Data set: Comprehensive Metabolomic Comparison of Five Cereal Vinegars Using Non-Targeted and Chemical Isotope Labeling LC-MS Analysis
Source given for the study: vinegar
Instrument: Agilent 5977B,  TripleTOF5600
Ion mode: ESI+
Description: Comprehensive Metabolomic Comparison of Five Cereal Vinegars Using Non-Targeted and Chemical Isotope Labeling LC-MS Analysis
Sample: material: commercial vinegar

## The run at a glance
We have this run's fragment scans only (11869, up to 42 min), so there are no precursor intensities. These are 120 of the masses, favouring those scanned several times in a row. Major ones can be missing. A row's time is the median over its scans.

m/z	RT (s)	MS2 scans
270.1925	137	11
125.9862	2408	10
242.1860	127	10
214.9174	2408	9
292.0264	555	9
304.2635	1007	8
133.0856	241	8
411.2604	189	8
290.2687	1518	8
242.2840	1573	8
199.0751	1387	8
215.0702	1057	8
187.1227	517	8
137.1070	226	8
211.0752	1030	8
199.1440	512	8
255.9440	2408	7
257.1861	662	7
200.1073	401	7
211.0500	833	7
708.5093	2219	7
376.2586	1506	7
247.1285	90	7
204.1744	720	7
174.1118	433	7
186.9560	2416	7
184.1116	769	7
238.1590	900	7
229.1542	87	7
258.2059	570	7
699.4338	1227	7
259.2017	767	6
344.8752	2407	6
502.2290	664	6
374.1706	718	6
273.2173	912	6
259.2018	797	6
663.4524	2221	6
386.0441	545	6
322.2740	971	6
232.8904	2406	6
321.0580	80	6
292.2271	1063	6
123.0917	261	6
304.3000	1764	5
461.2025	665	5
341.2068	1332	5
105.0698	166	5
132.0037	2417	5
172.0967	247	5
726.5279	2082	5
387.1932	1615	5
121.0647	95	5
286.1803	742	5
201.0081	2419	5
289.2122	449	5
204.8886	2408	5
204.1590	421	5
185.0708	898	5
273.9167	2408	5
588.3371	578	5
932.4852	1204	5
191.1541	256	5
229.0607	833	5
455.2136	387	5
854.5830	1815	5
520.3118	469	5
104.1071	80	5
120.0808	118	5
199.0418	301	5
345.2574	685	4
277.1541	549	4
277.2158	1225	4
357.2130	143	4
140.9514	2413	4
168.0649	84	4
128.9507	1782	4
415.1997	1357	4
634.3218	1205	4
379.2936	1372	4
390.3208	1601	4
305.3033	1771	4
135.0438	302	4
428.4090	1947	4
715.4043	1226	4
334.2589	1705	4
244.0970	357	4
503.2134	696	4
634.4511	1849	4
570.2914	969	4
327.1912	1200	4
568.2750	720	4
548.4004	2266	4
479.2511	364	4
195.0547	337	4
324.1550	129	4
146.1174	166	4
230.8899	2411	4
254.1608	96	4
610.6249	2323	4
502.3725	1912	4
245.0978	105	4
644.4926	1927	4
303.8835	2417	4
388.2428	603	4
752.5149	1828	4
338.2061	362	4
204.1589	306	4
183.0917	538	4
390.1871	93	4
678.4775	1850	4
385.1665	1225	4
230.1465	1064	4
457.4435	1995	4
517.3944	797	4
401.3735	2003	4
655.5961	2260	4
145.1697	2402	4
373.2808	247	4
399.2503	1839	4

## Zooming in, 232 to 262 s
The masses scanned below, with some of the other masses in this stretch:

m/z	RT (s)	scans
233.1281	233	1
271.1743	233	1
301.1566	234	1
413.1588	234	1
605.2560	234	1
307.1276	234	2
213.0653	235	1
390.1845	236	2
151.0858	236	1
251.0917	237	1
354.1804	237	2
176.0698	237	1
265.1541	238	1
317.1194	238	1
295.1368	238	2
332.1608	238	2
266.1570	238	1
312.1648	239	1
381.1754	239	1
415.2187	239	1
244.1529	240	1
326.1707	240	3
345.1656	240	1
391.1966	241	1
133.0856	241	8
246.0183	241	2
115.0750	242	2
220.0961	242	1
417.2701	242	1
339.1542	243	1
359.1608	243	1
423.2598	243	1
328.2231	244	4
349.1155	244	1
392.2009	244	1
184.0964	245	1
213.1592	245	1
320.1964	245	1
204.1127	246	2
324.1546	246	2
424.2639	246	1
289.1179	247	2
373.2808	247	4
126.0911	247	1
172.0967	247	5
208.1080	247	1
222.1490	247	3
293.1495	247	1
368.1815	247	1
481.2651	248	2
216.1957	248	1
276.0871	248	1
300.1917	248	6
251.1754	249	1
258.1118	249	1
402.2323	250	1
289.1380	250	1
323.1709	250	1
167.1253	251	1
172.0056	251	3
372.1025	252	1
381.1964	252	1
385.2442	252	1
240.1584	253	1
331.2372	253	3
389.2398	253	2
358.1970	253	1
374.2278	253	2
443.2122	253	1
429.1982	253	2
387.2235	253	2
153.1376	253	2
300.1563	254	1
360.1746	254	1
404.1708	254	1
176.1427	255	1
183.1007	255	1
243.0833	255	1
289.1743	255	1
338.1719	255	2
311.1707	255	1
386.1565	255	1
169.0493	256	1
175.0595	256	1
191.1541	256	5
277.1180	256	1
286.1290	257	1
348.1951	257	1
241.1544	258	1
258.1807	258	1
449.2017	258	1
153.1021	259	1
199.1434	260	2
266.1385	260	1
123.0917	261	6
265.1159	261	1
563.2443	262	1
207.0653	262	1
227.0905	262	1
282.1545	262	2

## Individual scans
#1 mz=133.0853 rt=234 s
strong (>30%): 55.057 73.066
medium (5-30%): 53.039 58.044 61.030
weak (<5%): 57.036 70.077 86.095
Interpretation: C6H13O3+; most likely C6H12O3 as [M+H]+. No structure assigned. Some main peaks are unassigned, so the spectrum may be mixed.

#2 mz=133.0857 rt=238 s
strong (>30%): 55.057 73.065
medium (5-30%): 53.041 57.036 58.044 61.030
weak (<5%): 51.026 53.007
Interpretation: C6H13O3+; most likely C6H12O3 as [M+H]+. No structure assigned. Some main peaks are unassigned, so the spectrum may be mixed.

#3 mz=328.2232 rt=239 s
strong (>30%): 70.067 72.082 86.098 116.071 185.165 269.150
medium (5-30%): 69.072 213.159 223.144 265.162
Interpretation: C16H30N3O4+; most likely C16H29N3O4 as [M+H]+. No structure assigned. Likely class: Carboxylic acids and derivatives.
Assigned peaks:
  269.150 = C13H21N2O4+ (C3H9N lost)
  223.144 = C12H19N2O2+ (C4H11NO2 lost)
  213.159 = C11H21N2O2+ (C5H9NO2 lost)
  185.165 = C10H21N2O+ (C6H9NO3 lost)
  116.071 = C5H10NO2+
  86.098 = C5H12N+
Candidates for C16H29N3O4 [M+H]+, with the chance of each:
  Ile-Val-Pro, CCC(C)C(N)C(=O)NC(C(=O)N1CCCC1C(=O)O)C(C)C, p=10%
  Val-Ile-Pro, CCC(C)C(NC(=O)C(N)C(C)C)C(=O)N1CCCC1C(=O)O, p=8%
  Leu-Val-Pro, CC(C)CC(N)C(=O)NC(C(=O)N1CCCC1C(=O)O)C(C)C, p=6%
  Val-Leu-Pro, CC(C)CC(NC(=O)C(N)C(C)C)C(=O)N1CCCC1C(=O)O, p=4%
  something else, p=72%

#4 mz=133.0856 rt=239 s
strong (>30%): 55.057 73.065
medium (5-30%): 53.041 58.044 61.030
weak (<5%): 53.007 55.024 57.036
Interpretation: The ion is C6H13O3+. May be an in-source fragment. Some main peaks are unassigned, so the spectrum may be mixed.

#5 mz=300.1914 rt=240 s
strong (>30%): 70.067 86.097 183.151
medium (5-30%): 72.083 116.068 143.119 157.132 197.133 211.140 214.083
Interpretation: C14H26N3O4+; most likely C14H25N3O4 as [M+H]+. No structure assigned.

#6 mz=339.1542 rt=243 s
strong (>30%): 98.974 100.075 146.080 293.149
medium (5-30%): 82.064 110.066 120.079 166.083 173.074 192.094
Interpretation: C16H23N2O6+; most likely C16H22N2O6 as [M+H]+. No structure assigned.
Assigned peaks:
  293.149 = C15H21N2O4+ (CH2O2 lost)
  146.080 = C6H12NO3+ (C10H11NO3 lost)
  100.075 = C5H10NO+
  82.064 = C5H8N+

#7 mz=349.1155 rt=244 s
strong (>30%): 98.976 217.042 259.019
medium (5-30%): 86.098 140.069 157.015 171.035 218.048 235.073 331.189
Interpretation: Low-mass fragments fit 86.098 C5H12N+. No confident formula. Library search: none.

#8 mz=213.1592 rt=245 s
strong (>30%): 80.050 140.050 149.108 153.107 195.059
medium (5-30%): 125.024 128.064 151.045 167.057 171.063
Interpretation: Tentative composition C11H21N2O2+. Some main peaks are unassigned, so the spectrum may be mixed.

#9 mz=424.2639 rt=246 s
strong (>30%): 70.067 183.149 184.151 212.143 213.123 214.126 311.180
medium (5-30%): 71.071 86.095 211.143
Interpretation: The ion is C21H35N4O5+. The selected precursor is its M+1 isotope peak.

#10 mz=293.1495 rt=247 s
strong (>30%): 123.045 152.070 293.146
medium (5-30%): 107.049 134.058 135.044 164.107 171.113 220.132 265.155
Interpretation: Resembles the [M+H]+ spectrum of Cyclo(Tyr-Leu) (CC(C)CC1NC(=O)C(Cc2ccc(O)cc2)NC1=O, m/z 277.1547); the precursor differs by +O. Ion C15H21N2O4+, neutral C15H20N2O4. The link is tentative.
Assigned peaks:
  265.155 = C14H21N2O3+ (CO lost)
  220.132 = C13H18NO2+ (C2H3NO2 lost)
  171.113 = C8H15N2O2+ (C7H6O2 lost)
  152.070 = C8H10NO2+ (C7H11NO2 lost)
  135.044 = C8H7O2+ (C7H14N2O2 lost)
  123.045 = C7H7O2+ (C8H14N2O2 lost)
  107.049 = C7H7O+ (C8H14N2O3 lost)

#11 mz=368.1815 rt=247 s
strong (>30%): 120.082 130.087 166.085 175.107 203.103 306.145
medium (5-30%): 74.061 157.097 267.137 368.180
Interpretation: Tentatively Thr-Thr-Phe, CC(O)C(N)C(=O)NC(C(=O)NC(Cc1ccccc1)C(=O)O)C(C)O or a related isomer (C17H25N3O6, [M+H]+). Likely class: Polypeptides.
Assigned peaks:
  368.180 = C17H26N3O6+ precursor
  306.145 = C15H20N3O4+ (C2H6O2 lost)
  203.103 = C8H15N2O4+ (C9H11NO2 lost)
  175.107 = C7H15N2O3+ (C10H11NO3 lost)
  157.097 = C7H13N2O2+
  130.087 = C6H12NO2+

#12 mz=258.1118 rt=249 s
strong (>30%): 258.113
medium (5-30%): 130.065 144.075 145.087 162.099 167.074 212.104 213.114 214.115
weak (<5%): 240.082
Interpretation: C15H16NO3+; most likely C15H15NO3 as [M+H]+. No structure assigned.

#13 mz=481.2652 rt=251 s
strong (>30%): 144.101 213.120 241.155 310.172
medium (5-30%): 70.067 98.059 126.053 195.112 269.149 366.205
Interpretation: C23H37N4O7+; most likely C23H36N4O7 as [M+H]+. No structure assigned.
Assigned peaks:
  269.149 = C13H21N2O4+
  241.155 = C12H21N2O3+
  213.120 = C5H17N4O5+
  195.112 = C10H15N2O2+
  144.101 = C7H14NO2+
  98.059 = C5H8NO+

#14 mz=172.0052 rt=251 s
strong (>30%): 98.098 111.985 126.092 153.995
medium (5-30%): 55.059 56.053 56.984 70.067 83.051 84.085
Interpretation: Tentatively 2-acetyl-1,3-thiazole-4-carboxylic acid, CC(=O)c1nc(C(=O)O)cs1 or a related isomer (C6H5NO3S, [M+H]+).
Assigned peaks:
  153.995 = C6H4NO2S+ (H2O lost)
  111.985 = C4H2NOS+ (C2H4O2 lost)
Candidates for C6H5NO3S [M+H]+, with the chance of each:
  2-acetyl-1,3-thiazole-4-carboxylic acid, CC(=O)c1nc(C(=O)O)cs1, p=39%
  something else, p=61%

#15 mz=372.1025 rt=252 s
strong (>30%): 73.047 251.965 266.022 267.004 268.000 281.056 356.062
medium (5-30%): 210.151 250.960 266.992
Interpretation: No confident formula. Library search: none.

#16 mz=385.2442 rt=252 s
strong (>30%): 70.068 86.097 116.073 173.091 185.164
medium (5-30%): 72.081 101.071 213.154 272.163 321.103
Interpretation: C18H33N4O5+; most likely C18H32N4O5 as [M+H]+. No structure assigned.
Assigned peaks:
  185.164 = C10H21N2O+
  173.091 = C7H13N2O3+
  101.071 = C4H9N2O+
  86.097 = C5H12N+
  72.081 = C4H10N+
Candidates for C18H32N4O5 [M+H]+, with the chance of each:
  CC(C)CC(NC(=O)C(N)C(C)C)C(=O)NCC(=O)N1CCCC1C(=O)O, p=13%
  CC(C)CC(NC(=O)C(N)C(C)C)C(=O)N1CCCC1C(=O)NCC(=O)O, p=8%
  CCC(C)C(N)C(=O)NC(C(=O)NCC(=O)N1CCCC1C(=O)O)C(C)C (in silico), p=3%
  CCC(C)C(NC(=O)C(N)C(C)C)C(=O)NCC(=O)N1CCCC1C(=O)O (in silico), p=3%
  something else, p=73%

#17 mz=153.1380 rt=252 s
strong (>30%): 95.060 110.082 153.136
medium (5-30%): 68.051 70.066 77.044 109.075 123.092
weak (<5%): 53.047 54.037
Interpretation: Low-mass fragments fit 123.092 C7H11N2+, 70.066 C4H8N+. Possible markers: 70.066 (proline immonium). No confident formula. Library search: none.

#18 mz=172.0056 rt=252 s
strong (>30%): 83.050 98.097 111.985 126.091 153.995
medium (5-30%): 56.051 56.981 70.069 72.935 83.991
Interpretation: Tentatively 2-acetyl-1,3-thiazole-4-carboxylic acid, CC(=O)c1nc(C(=O)O)cs1 or a related isomer (C6H5NO3S, [M+H]+). Some main peaks are unassigned, so the spectrum may be mixed.

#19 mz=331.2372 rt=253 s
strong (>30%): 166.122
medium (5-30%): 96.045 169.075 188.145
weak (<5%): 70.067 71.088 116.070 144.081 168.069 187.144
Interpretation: Tentative composition C20H31N2O2+.
Assigned peaks:
  188.145 = C13H18N+ (C7H13NO2 lost)
  169.075 = C11H9N2+
  166.122 = C10H16NO+ (C10H15NO lost)
  96.045 = C5H6NO+

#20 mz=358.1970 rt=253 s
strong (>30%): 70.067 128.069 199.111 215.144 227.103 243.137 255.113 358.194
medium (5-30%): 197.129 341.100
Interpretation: C16H28N3O6+; most likely C16H27N3O6 as [M+H]+. No structure assigned.
Assigned peaks:
  358.194 = C16H28N3O6+ precursor
  255.113 = C15H15N2O2+
  227.103 = C10H15N2O4+ (C6H13NO2 lost)
  215.144 = C15H19O+
  199.111 = C14H15O+
  197.129 = C10H17N2O2+ (C6H11NO4 lost)

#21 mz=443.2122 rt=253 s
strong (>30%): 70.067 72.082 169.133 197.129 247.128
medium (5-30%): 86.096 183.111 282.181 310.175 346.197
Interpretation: Low-mass fragments fit 86.096 C5H12N+, 72.082 C4H10N+. Possible markers: 86.096 (leucine or isoleucine immonium). No confident formula. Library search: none.

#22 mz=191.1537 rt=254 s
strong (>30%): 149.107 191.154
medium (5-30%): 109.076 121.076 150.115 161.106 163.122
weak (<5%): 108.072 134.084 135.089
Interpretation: C12H19N2+; most likely C12H18N2 as [M+H]+. No structure assigned.
Assigned peaks:
  191.154 = C12H19N2+ precursor
  163.122 = C10H15N2+ (C2H4 lost)
  149.107 = C9H13N2+ (C3H6 lost)
  121.076 = C7H9N2+ (C5H10 lost)
  109.076 = C6H9N2+ (C6H10 lost)

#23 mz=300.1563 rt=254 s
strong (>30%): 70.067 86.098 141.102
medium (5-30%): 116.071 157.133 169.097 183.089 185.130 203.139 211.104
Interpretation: Tentative composition C13H22N3O5+. Some main peaks are unassigned, so the spectrum may be mixed.

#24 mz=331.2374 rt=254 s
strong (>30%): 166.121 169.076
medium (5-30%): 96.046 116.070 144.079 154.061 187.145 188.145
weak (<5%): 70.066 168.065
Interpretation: The ion at 166.121 would be the monomer if this is a proton-bound dimer. Low-mass fragments fit 116.070 C5H10NO2+, 96.046 C5H6NO+. No confident formula. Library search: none.

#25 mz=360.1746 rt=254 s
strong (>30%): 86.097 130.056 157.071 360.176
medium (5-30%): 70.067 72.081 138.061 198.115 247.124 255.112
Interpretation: Low-mass fragments fit 86.097 C5H12N+, 72.081 C4H10N+. Possible markers: 86.097 (leucine or isoleucine immonium). No confident formula. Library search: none.

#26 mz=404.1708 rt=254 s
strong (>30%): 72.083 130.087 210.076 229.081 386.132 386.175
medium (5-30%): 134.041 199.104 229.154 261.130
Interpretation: No confident formula. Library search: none.

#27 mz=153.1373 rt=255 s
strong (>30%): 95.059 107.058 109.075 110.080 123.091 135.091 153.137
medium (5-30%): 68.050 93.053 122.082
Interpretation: Low-mass fragments fit 68.050 C4H6N+. No confident formula. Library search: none.

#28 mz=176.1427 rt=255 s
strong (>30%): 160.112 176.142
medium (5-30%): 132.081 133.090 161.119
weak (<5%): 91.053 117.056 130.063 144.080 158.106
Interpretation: Candidate ion formulas, none certain: C12H18N+ 0.88. The first would be C12H17N as [M+H]+. Under C12H18N+: fragments: 160.112 C11H14N+, 132.081 C9H10N+. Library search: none.

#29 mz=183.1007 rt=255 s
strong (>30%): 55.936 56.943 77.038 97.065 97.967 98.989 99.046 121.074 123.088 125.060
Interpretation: Tentative composition C10H15O3+. Some main peaks are unassigned, so the spectrum may be mixed.

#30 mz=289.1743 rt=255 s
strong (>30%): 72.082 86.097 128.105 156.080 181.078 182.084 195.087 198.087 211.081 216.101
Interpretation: Tentative composition C13H25N2O5+. A better scan would help confirm this. Some main peaks are unassigned, so the spectrum may be mixed.

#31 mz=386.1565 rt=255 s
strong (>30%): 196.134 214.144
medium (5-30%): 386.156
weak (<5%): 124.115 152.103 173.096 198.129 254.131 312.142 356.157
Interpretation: Candidate ion formulas, none certain: C17H28N3O3S2+ 0.09. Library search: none.

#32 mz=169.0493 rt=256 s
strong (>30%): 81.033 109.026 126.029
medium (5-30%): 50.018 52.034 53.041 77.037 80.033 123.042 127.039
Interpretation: Precursor loses C2H2O to 127.039. No confident formula. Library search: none.

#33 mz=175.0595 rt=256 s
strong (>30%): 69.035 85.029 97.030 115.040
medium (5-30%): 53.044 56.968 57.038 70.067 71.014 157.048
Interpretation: Tentative composition C7H11O5+. The call may need more than this one scan.
Assigned peaks:
  115.040 = C5H7O3+ (C2H4O2 lost)
  85.029 = C4H5O2+ (C3H6O3 lost)
  69.035 = C4H5O+ (C3H6O4 lost)
Candidates for C7H12O6 [M+H-H2O]+, with the chance of each:
  CC(=O)OC1C(CO)OC(O)C1O, p=14%
  CC(=O)OC1C(O)OC(CO)C1O, p=9%
  something else, p=77%

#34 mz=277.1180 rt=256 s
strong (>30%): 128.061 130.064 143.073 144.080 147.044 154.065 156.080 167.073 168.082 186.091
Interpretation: C14H17N2O4+; most likely C14H16N2O4 as [M+H]+. No structure assigned.
Assigned peaks:
  186.091 = C12H12NO+ (C2H5NO3 lost)
  168.082 = C12H10N+ (C2H7NO4 lost)
  156.080 = C11H10N+ (C3H7NO4 lost)
  154.065 = C11H8N+ (C3H9NO4 lost)
  147.044 = C9H7O2+ (C5H10N2O2 lost)
  144.080 = C10H10N+ (C4H7NO4 lost)
Candidates for C14H16N2O4 [M+H]+, with the chance of each:
  O=C(O)C1Cc2c([nH]c3ccccc23)C(C(O)CO)N1, p=29%
  O=C(O)C1Cc2c([nH]c3ccccc23)C(CO)(CO)N1, p=14%
  something else, p=57%

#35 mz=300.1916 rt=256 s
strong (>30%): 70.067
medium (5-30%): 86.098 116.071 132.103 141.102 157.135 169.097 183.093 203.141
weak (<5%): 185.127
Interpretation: The ion is C14H26N3O4+. A better scan would help confirm this. Some main peaks are unassigned, so the spectrum may be mixed.

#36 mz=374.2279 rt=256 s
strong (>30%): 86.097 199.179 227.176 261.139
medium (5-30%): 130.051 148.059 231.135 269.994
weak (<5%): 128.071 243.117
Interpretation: The ion is C17H32N3O6+. A better scan would help confirm this.

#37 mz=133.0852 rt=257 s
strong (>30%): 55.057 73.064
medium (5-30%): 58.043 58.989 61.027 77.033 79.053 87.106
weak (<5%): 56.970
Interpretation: C6H13O3+; most likely C6H12O3 as [M+H]+. No structure assigned. Some main peaks are unassigned, so the spectrum may be mixed.

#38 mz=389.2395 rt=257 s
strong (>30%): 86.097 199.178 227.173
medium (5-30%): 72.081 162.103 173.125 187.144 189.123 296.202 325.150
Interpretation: Low-mass fragments fit 86.097 C5H12N+, 72.081 C4H10N+. Possible markers: 86.097 (leucine or isoleucine immonium). No confident formula. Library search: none.

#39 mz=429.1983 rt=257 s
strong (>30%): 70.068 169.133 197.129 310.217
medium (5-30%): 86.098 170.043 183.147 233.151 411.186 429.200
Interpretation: No confident formula. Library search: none.

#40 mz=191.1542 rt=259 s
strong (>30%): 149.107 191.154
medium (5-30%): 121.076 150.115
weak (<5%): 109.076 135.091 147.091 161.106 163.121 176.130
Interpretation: C12H19N2+; most likely C12H18N2 as [M+H]+. No structure assigned.
Assigned peaks:
  191.154 = C12H19N2+ precursor
  149.107 = C9H13N2+ (C3H6 lost)
  147.091 = C9H11N2+ (C3H8 lost)
  135.091 = C8H11N2+ (C4H8 lost)
  121.076 = C7H9N2+ (C5H10 lost)
  109.076 = C6H9N2+ (C6H10 lost)

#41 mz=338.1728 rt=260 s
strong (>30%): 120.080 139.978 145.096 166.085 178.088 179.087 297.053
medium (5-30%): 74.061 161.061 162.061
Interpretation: Tentative composition C16H24N3O5+. A better scan would help confirm this.

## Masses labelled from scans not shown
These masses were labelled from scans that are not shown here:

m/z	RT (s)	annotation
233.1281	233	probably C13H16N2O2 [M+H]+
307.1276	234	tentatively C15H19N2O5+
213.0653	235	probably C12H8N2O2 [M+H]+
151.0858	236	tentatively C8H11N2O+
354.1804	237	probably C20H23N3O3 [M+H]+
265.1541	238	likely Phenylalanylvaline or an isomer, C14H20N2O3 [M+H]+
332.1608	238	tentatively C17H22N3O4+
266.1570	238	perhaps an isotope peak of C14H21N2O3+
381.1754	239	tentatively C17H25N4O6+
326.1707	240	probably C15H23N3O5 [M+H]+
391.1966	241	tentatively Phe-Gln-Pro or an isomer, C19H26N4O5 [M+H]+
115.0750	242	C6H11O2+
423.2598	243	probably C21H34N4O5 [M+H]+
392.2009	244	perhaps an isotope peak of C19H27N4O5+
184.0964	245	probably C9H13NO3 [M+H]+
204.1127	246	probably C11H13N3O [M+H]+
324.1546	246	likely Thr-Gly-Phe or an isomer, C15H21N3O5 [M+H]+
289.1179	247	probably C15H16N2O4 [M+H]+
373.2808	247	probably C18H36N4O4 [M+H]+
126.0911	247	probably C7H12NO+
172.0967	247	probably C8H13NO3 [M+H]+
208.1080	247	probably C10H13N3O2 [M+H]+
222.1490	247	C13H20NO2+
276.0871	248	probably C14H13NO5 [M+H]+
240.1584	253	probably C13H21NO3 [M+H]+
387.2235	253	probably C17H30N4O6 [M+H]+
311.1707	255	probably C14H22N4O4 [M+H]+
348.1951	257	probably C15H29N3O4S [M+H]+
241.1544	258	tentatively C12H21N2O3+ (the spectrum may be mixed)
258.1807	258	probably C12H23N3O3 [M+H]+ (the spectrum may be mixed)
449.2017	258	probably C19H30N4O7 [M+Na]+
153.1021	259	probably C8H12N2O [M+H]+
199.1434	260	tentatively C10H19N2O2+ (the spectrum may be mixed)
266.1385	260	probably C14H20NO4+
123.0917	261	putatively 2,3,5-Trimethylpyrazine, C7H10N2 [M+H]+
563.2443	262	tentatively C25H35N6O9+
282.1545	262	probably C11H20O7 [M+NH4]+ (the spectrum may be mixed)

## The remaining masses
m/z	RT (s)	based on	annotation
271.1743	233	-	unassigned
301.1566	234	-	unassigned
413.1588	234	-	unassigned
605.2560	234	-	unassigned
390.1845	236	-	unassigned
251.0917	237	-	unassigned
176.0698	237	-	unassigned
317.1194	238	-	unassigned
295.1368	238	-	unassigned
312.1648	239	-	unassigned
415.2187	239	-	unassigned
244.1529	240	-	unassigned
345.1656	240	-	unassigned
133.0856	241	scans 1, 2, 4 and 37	probably C6H12O3 [M+H]+ (the spectrum may be mixed)
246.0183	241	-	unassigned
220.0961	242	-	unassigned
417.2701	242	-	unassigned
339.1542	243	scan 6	probably C16H22N2O6 [M+H]+
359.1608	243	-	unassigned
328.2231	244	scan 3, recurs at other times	probably C16H29N3O4 [M+H]+ (perhaps background, or a peak's tail)
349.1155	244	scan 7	unassigned
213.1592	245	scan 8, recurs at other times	tentatively C11H21N2O2+ (the spectrum may be mixed) (perhaps background, or a peak's tail)
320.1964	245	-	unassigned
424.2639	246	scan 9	perhaps an isotope peak of C21H35N4O5+
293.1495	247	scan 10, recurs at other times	probably C15H20N2O4 [M+H]+ (perhaps background, or a peak's tail)
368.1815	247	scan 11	tentatively Thr-Thr-Phe or an isomer, C17H25N3O6 [M+H]+
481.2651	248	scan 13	probably C23H36N4O7 [M+H]+
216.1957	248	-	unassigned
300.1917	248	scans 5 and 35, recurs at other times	probably C14H25N3O4 [M+H]+ (perhaps background, or a peak's tail)
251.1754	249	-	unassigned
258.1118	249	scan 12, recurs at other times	probably C15H15NO3 [M+H]+ (perhaps background, or a peak's tail)
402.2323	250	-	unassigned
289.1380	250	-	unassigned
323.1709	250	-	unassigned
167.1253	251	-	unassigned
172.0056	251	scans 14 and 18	tentatively 2-acetyl-1,3-thiazole-4-carboxylic acid or an isomer, C6H5NO3S [M+H]+
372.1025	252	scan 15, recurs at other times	unassigned (perhaps background, or a peak's tail)
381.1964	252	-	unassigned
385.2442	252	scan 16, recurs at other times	probably C18H32N4O5 [M+H]+ (perhaps background, or a peak's tail)
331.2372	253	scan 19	tentatively C20H31N2O2+
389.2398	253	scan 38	unassigned
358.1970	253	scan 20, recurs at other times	probably C16H27N3O6 [M+H]+ (perhaps background, or a peak's tail)
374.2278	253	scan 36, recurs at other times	probably C17H32N3O6+ (perhaps background, or a peak's tail)
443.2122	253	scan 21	unassigned
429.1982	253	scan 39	unassigned
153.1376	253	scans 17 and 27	unassigned
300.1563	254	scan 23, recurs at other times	tentatively C13H22N3O5+ (the spectrum may be mixed) (perhaps background, or a peak's tail)
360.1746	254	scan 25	unassigned
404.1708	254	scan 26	unassigned
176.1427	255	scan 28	unassigned
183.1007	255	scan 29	tentatively C10H15O3+ (the spectrum may be mixed)
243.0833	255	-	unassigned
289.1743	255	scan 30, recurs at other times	tentatively C13H25N2O5+ (the spectrum may be mixed) (perhaps background, or a peak's tail)
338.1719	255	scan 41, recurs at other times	tentatively C16H24N3O5+ (perhaps background, or a peak's tail)
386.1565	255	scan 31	unassigned
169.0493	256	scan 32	unassigned
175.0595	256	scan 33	tentatively C7H11O5+
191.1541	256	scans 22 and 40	probably C12H18N2 [M+H]+
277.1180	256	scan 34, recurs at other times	probably C14H16N2O4 [M+H]+ (perhaps background, or a peak's tail)
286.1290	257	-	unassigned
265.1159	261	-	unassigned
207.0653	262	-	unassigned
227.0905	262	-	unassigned